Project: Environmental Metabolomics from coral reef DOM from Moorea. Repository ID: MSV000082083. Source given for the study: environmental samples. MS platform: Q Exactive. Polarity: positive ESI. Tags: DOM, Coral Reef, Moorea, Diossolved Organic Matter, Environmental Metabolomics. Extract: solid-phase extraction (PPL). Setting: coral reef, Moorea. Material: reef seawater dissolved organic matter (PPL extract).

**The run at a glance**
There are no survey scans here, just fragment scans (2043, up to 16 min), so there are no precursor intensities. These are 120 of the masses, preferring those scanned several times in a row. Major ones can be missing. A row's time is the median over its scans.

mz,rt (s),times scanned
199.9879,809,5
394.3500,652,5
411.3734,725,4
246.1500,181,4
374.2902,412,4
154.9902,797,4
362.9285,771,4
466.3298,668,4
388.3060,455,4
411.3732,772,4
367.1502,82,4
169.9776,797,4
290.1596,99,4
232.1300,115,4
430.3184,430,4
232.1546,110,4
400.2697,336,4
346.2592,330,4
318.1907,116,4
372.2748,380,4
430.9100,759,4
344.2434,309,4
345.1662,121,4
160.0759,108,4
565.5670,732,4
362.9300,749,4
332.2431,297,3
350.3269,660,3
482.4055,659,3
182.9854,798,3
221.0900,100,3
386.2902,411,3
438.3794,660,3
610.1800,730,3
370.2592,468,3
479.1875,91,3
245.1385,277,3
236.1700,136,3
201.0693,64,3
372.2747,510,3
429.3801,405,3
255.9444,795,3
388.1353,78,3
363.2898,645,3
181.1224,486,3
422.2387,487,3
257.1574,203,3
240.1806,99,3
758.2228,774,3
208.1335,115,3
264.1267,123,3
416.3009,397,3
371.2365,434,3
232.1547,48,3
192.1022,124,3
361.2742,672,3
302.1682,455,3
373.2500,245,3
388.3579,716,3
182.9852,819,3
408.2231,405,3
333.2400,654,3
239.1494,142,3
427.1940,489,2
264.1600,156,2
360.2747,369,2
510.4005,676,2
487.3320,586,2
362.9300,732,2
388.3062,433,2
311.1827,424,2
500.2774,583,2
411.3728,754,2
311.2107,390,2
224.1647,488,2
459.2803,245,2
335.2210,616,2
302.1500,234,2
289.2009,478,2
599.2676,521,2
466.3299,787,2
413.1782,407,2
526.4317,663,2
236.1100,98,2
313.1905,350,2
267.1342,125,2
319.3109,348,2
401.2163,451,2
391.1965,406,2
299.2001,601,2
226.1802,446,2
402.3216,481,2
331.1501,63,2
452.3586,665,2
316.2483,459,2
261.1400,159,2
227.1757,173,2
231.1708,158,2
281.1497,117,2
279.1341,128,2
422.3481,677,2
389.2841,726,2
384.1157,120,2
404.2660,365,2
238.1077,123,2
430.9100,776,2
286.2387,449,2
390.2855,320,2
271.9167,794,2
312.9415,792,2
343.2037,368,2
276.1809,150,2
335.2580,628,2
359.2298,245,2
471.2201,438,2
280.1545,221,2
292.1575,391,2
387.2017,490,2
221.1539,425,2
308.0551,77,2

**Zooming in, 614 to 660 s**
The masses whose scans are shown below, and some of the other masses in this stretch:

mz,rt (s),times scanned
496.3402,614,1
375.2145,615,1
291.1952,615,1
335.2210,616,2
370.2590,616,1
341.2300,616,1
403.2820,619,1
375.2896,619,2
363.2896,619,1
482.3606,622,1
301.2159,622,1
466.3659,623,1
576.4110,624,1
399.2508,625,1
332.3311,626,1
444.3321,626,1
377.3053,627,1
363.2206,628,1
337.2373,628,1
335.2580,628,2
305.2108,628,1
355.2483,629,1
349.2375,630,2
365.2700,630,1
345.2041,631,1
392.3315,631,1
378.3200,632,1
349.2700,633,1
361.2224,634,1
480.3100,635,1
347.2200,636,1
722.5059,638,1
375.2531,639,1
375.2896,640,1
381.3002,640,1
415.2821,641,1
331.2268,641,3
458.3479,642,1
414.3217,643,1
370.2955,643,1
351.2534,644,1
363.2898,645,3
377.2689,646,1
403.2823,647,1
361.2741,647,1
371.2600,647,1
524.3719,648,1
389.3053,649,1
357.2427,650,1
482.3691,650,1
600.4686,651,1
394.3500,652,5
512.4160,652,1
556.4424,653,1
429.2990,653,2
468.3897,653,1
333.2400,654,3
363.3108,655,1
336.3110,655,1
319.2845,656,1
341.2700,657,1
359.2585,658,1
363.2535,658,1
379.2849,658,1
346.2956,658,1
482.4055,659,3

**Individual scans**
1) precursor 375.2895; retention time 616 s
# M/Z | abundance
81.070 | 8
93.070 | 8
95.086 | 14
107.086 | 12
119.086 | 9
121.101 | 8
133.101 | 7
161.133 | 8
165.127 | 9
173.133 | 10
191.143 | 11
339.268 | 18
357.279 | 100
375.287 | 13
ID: Composition C24H39O3+; not identified further. Confidence 0.99.
Peak formulas, by exact mass: 81.070: C6H9+; 93.070: C7H9+; 95.086: C7H11+; 107.086: C8H11+; 119.086: C9H11+; 121.101: C9H13+; 133.101: C10H13+; 161.133: C12H17+; 165.127: C11H17O+; 173.133: C13H17+; 191.143: C13H19O+; 339.268: C24H35O+ (loss of 2 H2O); 357.279: C24H37O2+ (loss of H2O); 375.287: C24H39O3+ (precursor)

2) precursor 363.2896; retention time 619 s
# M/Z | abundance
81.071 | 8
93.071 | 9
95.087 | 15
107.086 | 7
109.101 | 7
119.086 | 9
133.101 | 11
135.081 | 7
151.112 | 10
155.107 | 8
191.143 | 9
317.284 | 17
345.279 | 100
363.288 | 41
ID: Composition C23H39O3+; not identified further. Confidence 0.94.
Peak formulas, by exact mass: 107.086: C8H11+; 109.101: C8H13+; 119.086: C9H11+; 133.101: C10H13+; 135.081: C9H11O+; 151.112: C10H15O+; 155.107: C9H15O2+; 191.143: C13H19O+; 317.284: C22H37O+ (loss of CH2O2); 345.279: C23H37O2+ (loss of H2O); 363.288: C23H39O3+ (precursor)

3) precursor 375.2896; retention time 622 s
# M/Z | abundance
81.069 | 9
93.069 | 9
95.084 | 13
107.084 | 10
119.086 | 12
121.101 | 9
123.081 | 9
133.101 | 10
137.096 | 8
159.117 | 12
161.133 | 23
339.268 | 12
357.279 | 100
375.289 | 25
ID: Composition C24H39O3+; not identified further. Confidence 1.00. Class: Steroids and steroid derivatives.
Peak formulas, by exact mass: 119.086: C9H11+; 121.101: C9H13+; 123.081: C8H11O+; 133.101: C10H13+; 137.096: C9H13O+; 159.117: C12H15+; 161.133: C12H17+; 339.268: C24H35O+ (loss of 2 H2O); 357.279: C24H37O2+ (loss of H2O); 375.289: C24H39O3+ (precursor)

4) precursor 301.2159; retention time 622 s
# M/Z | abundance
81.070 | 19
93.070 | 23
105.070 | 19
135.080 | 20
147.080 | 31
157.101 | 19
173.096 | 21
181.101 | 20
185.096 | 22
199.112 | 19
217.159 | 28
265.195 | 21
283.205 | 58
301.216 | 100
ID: Composition C20H29O2+; not identified further. Confidence 1.00.
Peak formulas, by exact mass: 81.070: C6H9+; 93.070: C7H9+; 105.070: C8H9+; 135.080: C9H11O+; 147.080: C10H11O+; 157.101: C12H13+; 173.096: C12H13O+; 185.096: C13H13O+; 199.112: C14H15O+; 217.159: C15H21O+ (loss of C5H8O); 265.195: C20H25+ (loss of 2 H2O); 283.205: C20H27O+ (loss of H2O); 301.216: C20H29O2+ (precursor)

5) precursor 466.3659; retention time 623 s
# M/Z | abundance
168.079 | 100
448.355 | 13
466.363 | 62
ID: Ion formula probably C24H53NO5P+. Confidence 0.73.
Peak formulas, by exact mass: 168.079: C5H15NO3P+; 448.355: C24H51NO4P+ (loss of H2O); 466.363: C24H53NO5P+ (precursor)

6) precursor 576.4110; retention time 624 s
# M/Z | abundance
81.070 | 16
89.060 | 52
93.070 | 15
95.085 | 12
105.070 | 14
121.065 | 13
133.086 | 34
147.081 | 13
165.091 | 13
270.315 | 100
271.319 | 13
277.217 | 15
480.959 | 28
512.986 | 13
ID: Composition C30H58NO9+; not identified further. Confidence 0.97.
Peak formulas, by exact mass: 81.070: C6H9+; 89.060: C4H9O2+; 93.070: C7H9+; 95.085: C7H11+; 105.070: C8H9+; 121.065: C8H9O+; 133.086: C6H13O3+; 147.081: C10H11O+; 165.091: C10H13O2+; 270.315: C18H40N+; 277.217: C18H29O2+

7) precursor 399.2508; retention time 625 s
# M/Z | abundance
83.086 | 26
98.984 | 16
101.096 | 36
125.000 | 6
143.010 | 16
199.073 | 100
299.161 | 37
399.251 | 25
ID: Tri(butoxyethyl)phosphate, C18H39O7P, [M+H]+, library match (level 2). SMILES CCCCOCCOP(=O)(OCCOCCCC)OCCOCCCC Stereochemistry is not determined. Class: Organic acids and derivatives / Organic phosphoric acids and derivatives.
Peak formulas, by exact mass: 83.086: C6H11+; 98.984: H4O4P+; 101.096: C6H13O+; 125.000: C2H6O4P+; 143.010: C2H8O5P+; 199.073: C6H16O5P+; 299.161: C12H28O6P+; 399.251: C18H40O7P+ (precursor)

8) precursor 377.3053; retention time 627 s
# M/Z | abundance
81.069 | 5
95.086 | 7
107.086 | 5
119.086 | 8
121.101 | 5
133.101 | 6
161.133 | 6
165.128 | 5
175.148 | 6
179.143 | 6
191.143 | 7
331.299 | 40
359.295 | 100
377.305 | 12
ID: Likely formula C24H40O3 ([M+H]+, ion C24H41O3+). Confidence 0.71.
Peak formulas, by exact mass: 81.069: C6H9+; 95.086: C7H11+; 107.086: C8H11+; 119.086: C9H11+; 121.101: C9H13+; 133.101: C10H13+; 161.133: C12H17+; 165.128: C11H17O+; 175.148: C13H19+; 179.143: C12H19O+; 191.143: C13H19O+; 331.299: C23H39O+ (loss of CH2O2); 359.295: C24H39O2+ (loss of H2O); 377.305: C24H41O3+ (precursor)
Possible structures for C24H40O3 [M+H]+ (probability): CCCCCc1oc(C=CCCCCCCCCCCC(=O)O)c(C)c1C (in silico): 0.12; something else: 0.88

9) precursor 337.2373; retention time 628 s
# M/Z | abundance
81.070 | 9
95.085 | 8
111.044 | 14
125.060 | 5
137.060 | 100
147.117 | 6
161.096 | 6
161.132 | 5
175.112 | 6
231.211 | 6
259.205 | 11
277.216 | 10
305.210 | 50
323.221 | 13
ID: Composition C20H33O4+; not identified further. Confidence 1.00.
Peak formulas, by exact mass: 81.070: C6H9+; 95.085: C7H11+; 111.044: C6H7O2+; 125.060: C7H9O2+; 137.060: C8H9O2+; 147.117: C11H15+; 161.096: C11H13O+; 161.132: C12H17+; 175.112: C12H15O+; 231.211: C17H27+; 259.205: C18H27O+ (loss of C2H6O3); 277.216: C18H29O2+ (loss of C2H4O2); 305.210: C19H29O3+ (loss of CH4O); 323.221: C19H31O4+ (loss of CH2)

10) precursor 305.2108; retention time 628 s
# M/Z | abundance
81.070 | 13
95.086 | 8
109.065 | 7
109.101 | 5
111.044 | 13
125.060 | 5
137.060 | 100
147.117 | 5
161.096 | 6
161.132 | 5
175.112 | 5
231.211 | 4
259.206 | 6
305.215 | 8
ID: Composition C19H29O3+; not identified further. Confidence 0.98.
Peak formulas, by exact mass: 81.070: C6H9+; 95.086: C7H11+; 109.065: C7H9O+; 109.101: C8H13+; 111.044: C6H7O2+; 125.060: C7H9O2+; 137.060: C8H9O2+; 147.117: C11H15+; 161.096: C11H13O+; 161.132: C12H17+; 175.112: C12H15O+; 231.211: C17H27+ (loss of C2H2O3); 259.206: C18H27O+ (loss of CH2O2); 305.215: C19H29O3+ (precursor)

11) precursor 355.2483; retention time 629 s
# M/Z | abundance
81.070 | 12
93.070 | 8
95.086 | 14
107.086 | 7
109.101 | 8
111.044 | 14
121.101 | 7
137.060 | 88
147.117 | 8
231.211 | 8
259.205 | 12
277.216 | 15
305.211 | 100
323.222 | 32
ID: Likely formula C20H34O5 ([M+H]+, ion C20H35O5+). Confidence 0.94.
Peak formulas, by exact mass: 81.070: C6H9+; 93.070: C7H9+; 95.086: C7H11+; 107.086: C8H11+; 109.101: C8H13+; 111.044: C6H7O2+; 121.101: C9H13+; 137.060: C8H9O2+; 147.117: C11H15+; 231.211: C17H27+; 259.205: C18H27O+; 277.216: C18H29O2+ (loss of C2H6O3); 305.211: C19H29O3+; 323.222: C19H31O4+ (loss of CH4O)

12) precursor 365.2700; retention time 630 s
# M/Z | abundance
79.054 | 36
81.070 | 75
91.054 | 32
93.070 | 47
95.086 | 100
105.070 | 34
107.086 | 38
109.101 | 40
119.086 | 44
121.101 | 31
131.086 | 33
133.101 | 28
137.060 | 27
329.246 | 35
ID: Likely formula C22H36O4 ([M+H]+, ion C22H37O4+). Confidence 0.74.
Peak formulas, by exact mass: 79.054: C6H7+; 81.070: C6H9+; 91.054: C7H7+; 93.070: C7H9+; 95.086: C7H11+; 105.070: C8H9+; 107.086: C8H11+; 109.101: C8H13+; 119.086: C9H11+; 121.101: C9H13+; 131.086: C10H11+; 133.101: C10H13+; 137.060: C8H9O2+; 329.246: C22H33O2+ (loss of 2 H2O)

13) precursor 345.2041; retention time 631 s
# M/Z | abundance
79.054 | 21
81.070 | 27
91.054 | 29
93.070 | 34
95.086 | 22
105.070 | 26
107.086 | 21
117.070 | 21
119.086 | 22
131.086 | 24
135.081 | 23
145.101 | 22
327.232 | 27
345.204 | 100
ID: Composition C21H29O4+; not identified further. Confidence 1.00.
Peak formulas, by exact mass: 79.054: C6H7+; 81.070: C6H9+; 91.054: C7H7+; 93.070: C7H9+; 95.086: C7H11+; 105.070: C8H9+; 107.086: C8H11+; 117.070: C9H9+; 119.086: C9H11+; 131.086: C10H11+; 135.081: C9H11O+; 145.101: C11H13+; 345.204: C21H29O4+ (precursor)

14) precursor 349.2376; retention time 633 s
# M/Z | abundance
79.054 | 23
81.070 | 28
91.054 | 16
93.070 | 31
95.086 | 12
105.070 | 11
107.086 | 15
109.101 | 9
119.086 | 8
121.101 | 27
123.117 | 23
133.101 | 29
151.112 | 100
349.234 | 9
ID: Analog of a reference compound (C=CCCC=CC#CCCCCCCCCC1C(=O)OC(C)C1O); mass difference +15.9949, +O. Formula C21H32O4, [M+H]+. The scaffold is a hypothesis.
Peak formulas, by exact mass: 79.054: C6H7+; 81.070: C6H9+; 91.054: C7H7+; 93.070: C7H9+; 95.086: C7H11+; 105.070: C8H9+; 107.086: C8H11+; 109.101: C8H13+; 119.086: C9H11+; 121.101: C9H13+; 133.101: C10H13+; 151.112: C10H15O+; 349.234: C21H33O4+ (precursor)

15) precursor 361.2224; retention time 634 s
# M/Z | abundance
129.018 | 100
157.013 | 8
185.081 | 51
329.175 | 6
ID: Tributyl citrate, CCCCOC(=O)CC(O)(CC(=O)OCCCC)C(=O)OCCCC or a close isomer (C18H32O7, [M+H]+). Confidence 0.97. Class: Carboxylic acids and derivatives.
Peak formulas, by exact mass: 129.018: C5H5O4+; 157.013: C6H5O5+; 185.081: C9H13O4+
Possible structures for C18H32O7 [M+H]+ (probability): Tributyl citrate, CCCCOC(=O)CC(O)(CC(=O)OCCCC)C(=O)OCCCC: 0.29; tris(2-methylpropyl) 2-hydroxypropane-1,2,3-tricarboxylate, CC(C)COC(=O)CC(O)(CC(=O)OCC(C)C)C(=O)OCC(C)C: 0.04; something else: 0.67

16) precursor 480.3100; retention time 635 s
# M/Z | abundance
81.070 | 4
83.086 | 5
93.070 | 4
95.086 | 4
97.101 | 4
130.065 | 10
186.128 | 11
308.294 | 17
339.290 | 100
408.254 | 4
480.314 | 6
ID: Fragments are those of a lysophosphatidylethanolamine. Mass fits LPE 18:1, C23H46NO7P, as [M+H]+.
Peak formulas, by exact mass: 81.070: C6H9+; 83.086: C6H11+; 93.070: C7H9+; 95.086: C7H11+; 97.101: C7H13+; 130.065: C9H8N+; 186.128: C13H16N+; 308.294: C20H38NO+; 339.290: C21H39O3+; 480.314: C23H47NO7P+ (precursor)

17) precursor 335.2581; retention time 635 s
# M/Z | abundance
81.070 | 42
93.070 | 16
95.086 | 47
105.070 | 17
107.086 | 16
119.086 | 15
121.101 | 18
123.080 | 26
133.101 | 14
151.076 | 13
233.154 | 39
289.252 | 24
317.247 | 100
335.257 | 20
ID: Level 3: related to the [M+H]+ ion of 6-Oxocativic acid, CC1=CC(=O)C2C(C)(C)CCCC2(C)C1CCC(C)CC(=O)O, with +CH2 (+14.0157 Da). That gives C21H34O3 ([M+H]+). The formula is firmer than the structure.
Peak formulas, by exact mass: 81.070: C6H9+; 93.070: C7H9+; 95.086: C7H11+; 105.070: C8H9+; 107.086: C8H11+; 119.086: C9H11+; 121.101: C9H13+; 123.080: C8H11O+; 133.101: C10H13+; 289.252: C20H33O+ (loss of CH2O2); 317.247: C21H33O2+ (loss of H2O); 335.257: C21H35O3+ (precursor)

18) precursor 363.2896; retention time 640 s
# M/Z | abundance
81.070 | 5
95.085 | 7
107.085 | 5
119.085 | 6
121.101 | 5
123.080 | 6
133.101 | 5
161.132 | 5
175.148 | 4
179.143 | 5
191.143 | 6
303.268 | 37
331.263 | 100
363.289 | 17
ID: Composition C23H39O3+; not identified further. Confidence 1.00.
Peak formulas, by exact mass: 81.070: C6H9+; 95.085: C7H11+; 107.085: C8H11+; 119.085: C9H11+; 121.101: C9H13+; 123.080: C8H11O+; 133.101: C10H13+; 161.132: C12H17+; 175.148: C13H19+; 179.143: C12H19O+; 191.143: C13H19O+; 303.268: C21H35O+ (loss of C2H4O2); 331.263: C22H35O2+ (loss of CH4O); 363.289: C23H39O3+ (precursor)

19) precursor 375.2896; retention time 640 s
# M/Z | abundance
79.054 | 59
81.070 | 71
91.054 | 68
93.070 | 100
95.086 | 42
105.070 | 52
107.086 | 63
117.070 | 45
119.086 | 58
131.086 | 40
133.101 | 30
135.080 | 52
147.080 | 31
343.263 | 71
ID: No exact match. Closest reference: terpestacin, CC1=CCC2(C)C(=O)C(=O)C(=C(C)CO)C2CCC(C)C(O)CCC(C)=CCC1 ([M+H]+ 403.2843), shifted by -27.9949 (-CO). So [M+H]+ of C24H38O3. The formula is firmer than the structure.
Peak formulas, by exact mass: 79.054: C6H7+; 81.070: C6H9+; 91.054: C7H7+; 93.070: C7H9+; 95.086: C7H11+; 105.070: C8H9+; 107.086: C8H11+; 117.070: C9H9+; 119.086: C9H11+; 131.086: C10H11+; 133.101: C10H13+; 135.080: C9H11O+

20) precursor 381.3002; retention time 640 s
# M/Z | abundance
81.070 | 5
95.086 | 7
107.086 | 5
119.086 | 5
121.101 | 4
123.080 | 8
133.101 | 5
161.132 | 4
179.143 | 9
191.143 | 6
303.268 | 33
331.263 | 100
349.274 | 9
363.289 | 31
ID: Composition C23H41O4+; not identified further. Confidence 1.00.
Peak formulas, by exact mass: 81.070: C6H9+; 95.086: C7H11+; 107.086: C8H11+; 119.086: C9H11+; 121.101: C9H13+; 123.080: C8H11O+; 133.101: C10H13+; 161.132: C12H17+; 179.143: C12H19O+; 191.143: C13H19O+; 303.268: C21H35O+ (loss of C2H6O3); 331.263: C22H35O2+; 349.274: C22H37O3+ (loss of CH4O); 363.289: C23H39O3+ (loss of H2O)

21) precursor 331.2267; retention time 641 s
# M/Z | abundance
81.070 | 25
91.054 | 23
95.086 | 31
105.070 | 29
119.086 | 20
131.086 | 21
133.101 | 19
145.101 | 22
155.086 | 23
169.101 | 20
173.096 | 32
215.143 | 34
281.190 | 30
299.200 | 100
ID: Composition C21H31O3+; not identified further. Confidence 1.00.
Peak formulas, by exact mass: 81.070: C6H9+; 91.054: C7H7+; 95.086: C7H11+; 105.070: C8H9+; 119.086: C9H11+; 131.086: C10H11+; 133.101: C10H13+; 145.101: C11H13+; 155.086: C12H11+; 169.101: C13H13+; 173.096: C12H13O+; 215.143: C15H19O+; 281.190: C20H25O+; 299.200: C20H27O2+ (loss of CH4O)

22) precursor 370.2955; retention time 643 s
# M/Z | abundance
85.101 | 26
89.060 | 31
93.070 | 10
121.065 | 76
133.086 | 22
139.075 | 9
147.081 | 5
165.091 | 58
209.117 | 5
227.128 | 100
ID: Likely formula C21H36O4 ([M+NH4]+, ion C21H40NO4+). Confidence 0.99. Class: Phenol ethers.
Peak formulas, by exact mass: 85.101: C6H13+; 93.070: C7H9+; 121.065: C8H9O+; 139.075: C8H11O2+; 147.081: C10H11O+; 165.091: C10H13O2+; 227.128: C12H19O4+
Possible structures for C21H36O4 [M+NH4]+ (probability): CCCCCCC(C)(C)c1ccc(OCCOCCOCCO)cc1: 0.29; something else: 0.71

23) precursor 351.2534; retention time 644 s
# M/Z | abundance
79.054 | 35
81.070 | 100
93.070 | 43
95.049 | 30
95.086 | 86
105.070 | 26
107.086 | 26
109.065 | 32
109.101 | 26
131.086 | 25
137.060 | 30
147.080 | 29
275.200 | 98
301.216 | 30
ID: Composition C21H35O4+; not identified further. Confidence 1.00.
Peak formulas, by exact mass: 79.054: C6H7+; 81.070: C6H9+; 93.070: C7H9+; 95.049: C6H7O+; 95.086: C7H11+; 105.070: C8H9+; 107.086: C8H11+; 109.065: C7H9O+; 109.101: C8H13+; 131.086: C10H11+; 137.060: C8H9O2+; 147.080: C10H11O+; 275.200: C18H27O2+ (loss of C3H8O2); 301.216: C20H29O2+

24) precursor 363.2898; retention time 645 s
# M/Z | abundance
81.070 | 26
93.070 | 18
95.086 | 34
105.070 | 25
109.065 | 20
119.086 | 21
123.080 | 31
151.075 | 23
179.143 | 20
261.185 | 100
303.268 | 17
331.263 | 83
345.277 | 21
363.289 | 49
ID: Composition C23H39O3+; not identified further. Confidence 0.96.
Peak formulas, by exact mass: 81.070: C6H9+; 93.070: C7H9+; 95.086: C7H11+; 105.070: C8H9+; 109.065: C7H9O+; 119.086: C9H11+; 123.080: C8H11O+; 151.075: C9H11O2+; 179.143: C12H19O+; 261.185: C17H25O2+; 303.268: C21H35O+ (loss of C2H4O2); 331.263: C22H35O2+ (loss of CH4O); 345.277: C23H37O2+ (loss of H2O); 363.289: C23H39O3+ (precursor)

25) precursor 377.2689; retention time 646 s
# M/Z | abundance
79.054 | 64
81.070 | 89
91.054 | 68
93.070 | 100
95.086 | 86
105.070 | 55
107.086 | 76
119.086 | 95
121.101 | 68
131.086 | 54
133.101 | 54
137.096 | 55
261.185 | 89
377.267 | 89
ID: Likely formula C23H36O4 ([M+H]+, ion C23H37O4+). Confidence 0.77.
Peak formulas, by exact mass: 79.054: C6H7+; 81.070: C6H9+; 91.054: C7H7+; 93.070: C7H9+; 95.086: C7H11+; 105.070: C8H9+; 107.086: C8H11+; 119.086: C9H11+; 121.101: C9H13+; 131.086: C10H11+; 133.101: C10H13+; 137.096: C9H13O+; 261.185: C17H25O2+; 377.267: C23H37O4+ (precursor)

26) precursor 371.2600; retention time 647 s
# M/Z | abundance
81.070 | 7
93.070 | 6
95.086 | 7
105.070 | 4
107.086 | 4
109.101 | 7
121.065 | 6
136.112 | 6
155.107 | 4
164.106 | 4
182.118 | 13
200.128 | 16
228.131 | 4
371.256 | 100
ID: Small ions: 136.112 C9H14N+, 121.065 C8H9O+, 109.101 C8H13+, 107.086 C8H11+, 105.070 C8H9+, 95.086 C7H11+, 93.070 C7H9+, 81.070 C6H9+.

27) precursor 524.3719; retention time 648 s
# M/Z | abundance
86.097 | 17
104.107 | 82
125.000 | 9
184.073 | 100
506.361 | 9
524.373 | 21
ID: Fragments are those of a lysophosphatidylcholine. Mass fits LPC 18:0, C26H54NO7P, as [M+H]+.
Peak formulas, by exact mass: 86.097: C5H12N+; 104.107: C5H14NO+; 125.000: C2H6O4P+; 184.073: C5H15NO4P+; 506.361: C26H53NO6P+ (loss of H2O); 524.373: C26H55NO7P+ (precursor)

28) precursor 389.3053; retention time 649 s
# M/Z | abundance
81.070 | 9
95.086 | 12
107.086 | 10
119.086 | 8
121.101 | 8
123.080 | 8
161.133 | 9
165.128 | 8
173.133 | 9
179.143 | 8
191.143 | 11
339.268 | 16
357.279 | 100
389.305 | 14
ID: Composition C25H41O3+; not identified further. Confidence 1.00.
Peak formulas, by exact mass: 81.070: C6H9+; 95.086: C7H11+; 107.086: C8H11+; 119.086: C9H11+; 121.101: C9H13+; 123.080: C8H11O+; 161.133: C12H17+; 165.128: C11H17O+; 173.133: C13H17+; 179.143: C12H19O+; 191.143: C13H19O+; 339.268: C24H35O+; 357.279: C24H37O2+ (loss of CH4O); 389.305: C25H41O3+ (precursor)

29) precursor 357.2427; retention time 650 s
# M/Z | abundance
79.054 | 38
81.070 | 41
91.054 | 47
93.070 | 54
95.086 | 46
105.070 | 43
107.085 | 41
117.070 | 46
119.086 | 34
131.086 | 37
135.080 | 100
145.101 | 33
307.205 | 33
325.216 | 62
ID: Composition C23H33O3+; not identified further. Confidence 0.99.
Peak formulas, by exact mass: 79.054: C6H7+; 81.070: C6H9+; 91.054: C7H7+; 93.070: C7H9+; 95.086: C7H11+; 105.070: C8H9+; 107.085: C8H11+; 117.070: C9H9+; 119.086: C9H11+; 131.086: C10H11+; 135.080: C9H11O+; 145.101: C11H13+; 307.205: C22H27O+; 325.216: C22H29O2+ (loss of CH4O)

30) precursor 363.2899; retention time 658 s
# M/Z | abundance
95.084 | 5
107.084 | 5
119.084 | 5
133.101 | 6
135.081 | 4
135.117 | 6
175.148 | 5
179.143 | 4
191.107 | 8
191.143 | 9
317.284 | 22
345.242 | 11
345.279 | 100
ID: Composition C23H39O3+; not identified further. Confidence 0.94.
Peak formulas, by exact mass: 133.101: C10H13+; 135.081: C9H11O+; 135.117: C10H15+; 175.148: C13H19+; 179.143: C12H19O+; 191.107: C12H15O2+; 191.143: C13H19O+; 317.284: C22H37O+ (loss of CH2O2); 345.279: C23H37O2+ (loss of H2O)

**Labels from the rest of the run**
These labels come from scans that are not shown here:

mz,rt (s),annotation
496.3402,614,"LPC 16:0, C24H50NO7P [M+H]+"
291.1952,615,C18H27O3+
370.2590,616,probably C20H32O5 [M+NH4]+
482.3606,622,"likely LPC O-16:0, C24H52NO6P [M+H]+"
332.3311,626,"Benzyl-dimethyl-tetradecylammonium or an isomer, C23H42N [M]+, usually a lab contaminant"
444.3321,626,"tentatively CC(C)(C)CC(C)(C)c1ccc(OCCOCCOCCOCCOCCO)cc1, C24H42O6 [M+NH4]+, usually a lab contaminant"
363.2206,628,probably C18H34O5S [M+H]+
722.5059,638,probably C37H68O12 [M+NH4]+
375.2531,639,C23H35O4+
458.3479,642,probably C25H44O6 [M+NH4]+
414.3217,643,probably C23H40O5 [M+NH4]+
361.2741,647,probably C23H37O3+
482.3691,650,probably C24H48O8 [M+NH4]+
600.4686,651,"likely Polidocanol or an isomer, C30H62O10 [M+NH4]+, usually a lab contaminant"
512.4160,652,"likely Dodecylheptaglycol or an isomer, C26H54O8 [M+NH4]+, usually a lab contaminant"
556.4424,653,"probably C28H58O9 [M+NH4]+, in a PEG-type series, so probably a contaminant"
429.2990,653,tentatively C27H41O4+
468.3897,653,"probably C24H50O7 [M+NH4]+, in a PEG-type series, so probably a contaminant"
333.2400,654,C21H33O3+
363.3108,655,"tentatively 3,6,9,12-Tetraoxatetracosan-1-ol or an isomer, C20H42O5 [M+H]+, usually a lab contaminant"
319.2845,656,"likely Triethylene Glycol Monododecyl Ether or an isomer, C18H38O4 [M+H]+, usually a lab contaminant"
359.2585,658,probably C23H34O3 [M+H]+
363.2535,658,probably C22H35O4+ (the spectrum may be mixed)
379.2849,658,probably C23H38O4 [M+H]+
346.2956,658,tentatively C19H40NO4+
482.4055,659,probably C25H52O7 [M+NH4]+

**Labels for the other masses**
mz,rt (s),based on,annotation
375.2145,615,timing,probably [M+Na]+ of the molecule that gives 370.2590 (C20H32O5)
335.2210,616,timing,probably [M+H-H2O]+ of the molecule that gives 370.2590 (C20H32O5)
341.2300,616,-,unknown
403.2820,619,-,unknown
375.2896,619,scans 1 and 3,C24H39O3+
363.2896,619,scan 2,C23H39O3+
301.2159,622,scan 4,C20H29O2+
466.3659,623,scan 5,tentatively C24H53NO5P+
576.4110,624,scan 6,C30H58NO9+
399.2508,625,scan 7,"putatively Tri(butoxyethyl)phosphate, C18H39O7P [M+H]+, usually a lab contaminant"
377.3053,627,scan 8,probably C24H40O3 [M+H]+
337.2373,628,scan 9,C20H33O4+
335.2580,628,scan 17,probably C21H34O3 [M+H]+
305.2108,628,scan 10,C19H29O3+
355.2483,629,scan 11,probably C20H34O5 [M+H]+
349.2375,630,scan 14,probably C21H32O4 [M+H]+
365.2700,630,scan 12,probably C22H36O4 [M+H]+
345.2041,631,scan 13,C21H29O4+
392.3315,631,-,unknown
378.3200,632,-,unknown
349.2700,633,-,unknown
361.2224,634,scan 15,"Tributyl citrate or an isomer, C18H32O7 [M+H]+, usually a lab contaminant"
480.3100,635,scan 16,"LPE 18:1, C23H46NO7P [M+H]+"
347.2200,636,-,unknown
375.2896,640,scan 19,probably C24H38O3 [M+H]+
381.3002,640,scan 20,C23H41O4+
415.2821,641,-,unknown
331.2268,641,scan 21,C21H31O3+
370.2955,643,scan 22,probably C21H36O4 [M+NH4]+
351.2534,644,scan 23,C21H35O4+
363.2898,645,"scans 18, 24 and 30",C23H39O3+
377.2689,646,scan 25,probably C23H36O4 [M+H]+
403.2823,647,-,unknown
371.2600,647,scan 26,unknown
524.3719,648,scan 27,"LPC 18:0, C26H54NO7P [M+H]+"
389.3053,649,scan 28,C25H41O3+
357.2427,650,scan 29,C23H33O3+
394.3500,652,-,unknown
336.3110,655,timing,"probably [M+NH4]+ of the molecule that gives 319.2845 (likely Triethylene Glycol Monododecyl Ether or an isomer), usually a lab contaminant"
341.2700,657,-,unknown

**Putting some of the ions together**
- At 616 s, 3 masses probably come from one molecule, C20H32O5: 370.2590 [M+NH4]+, 375.2145 [M+Na]+ and 335.2210 [M+H-H2O]+.
- At 656 s, 2 masses probably come from one molecule, likely Triethylene Glycol Monododecyl Ether or an isomer (C18H38O4), usually a lab contaminant: 319.2845 [M+H]+ and 336.3110 [M+NH4]+.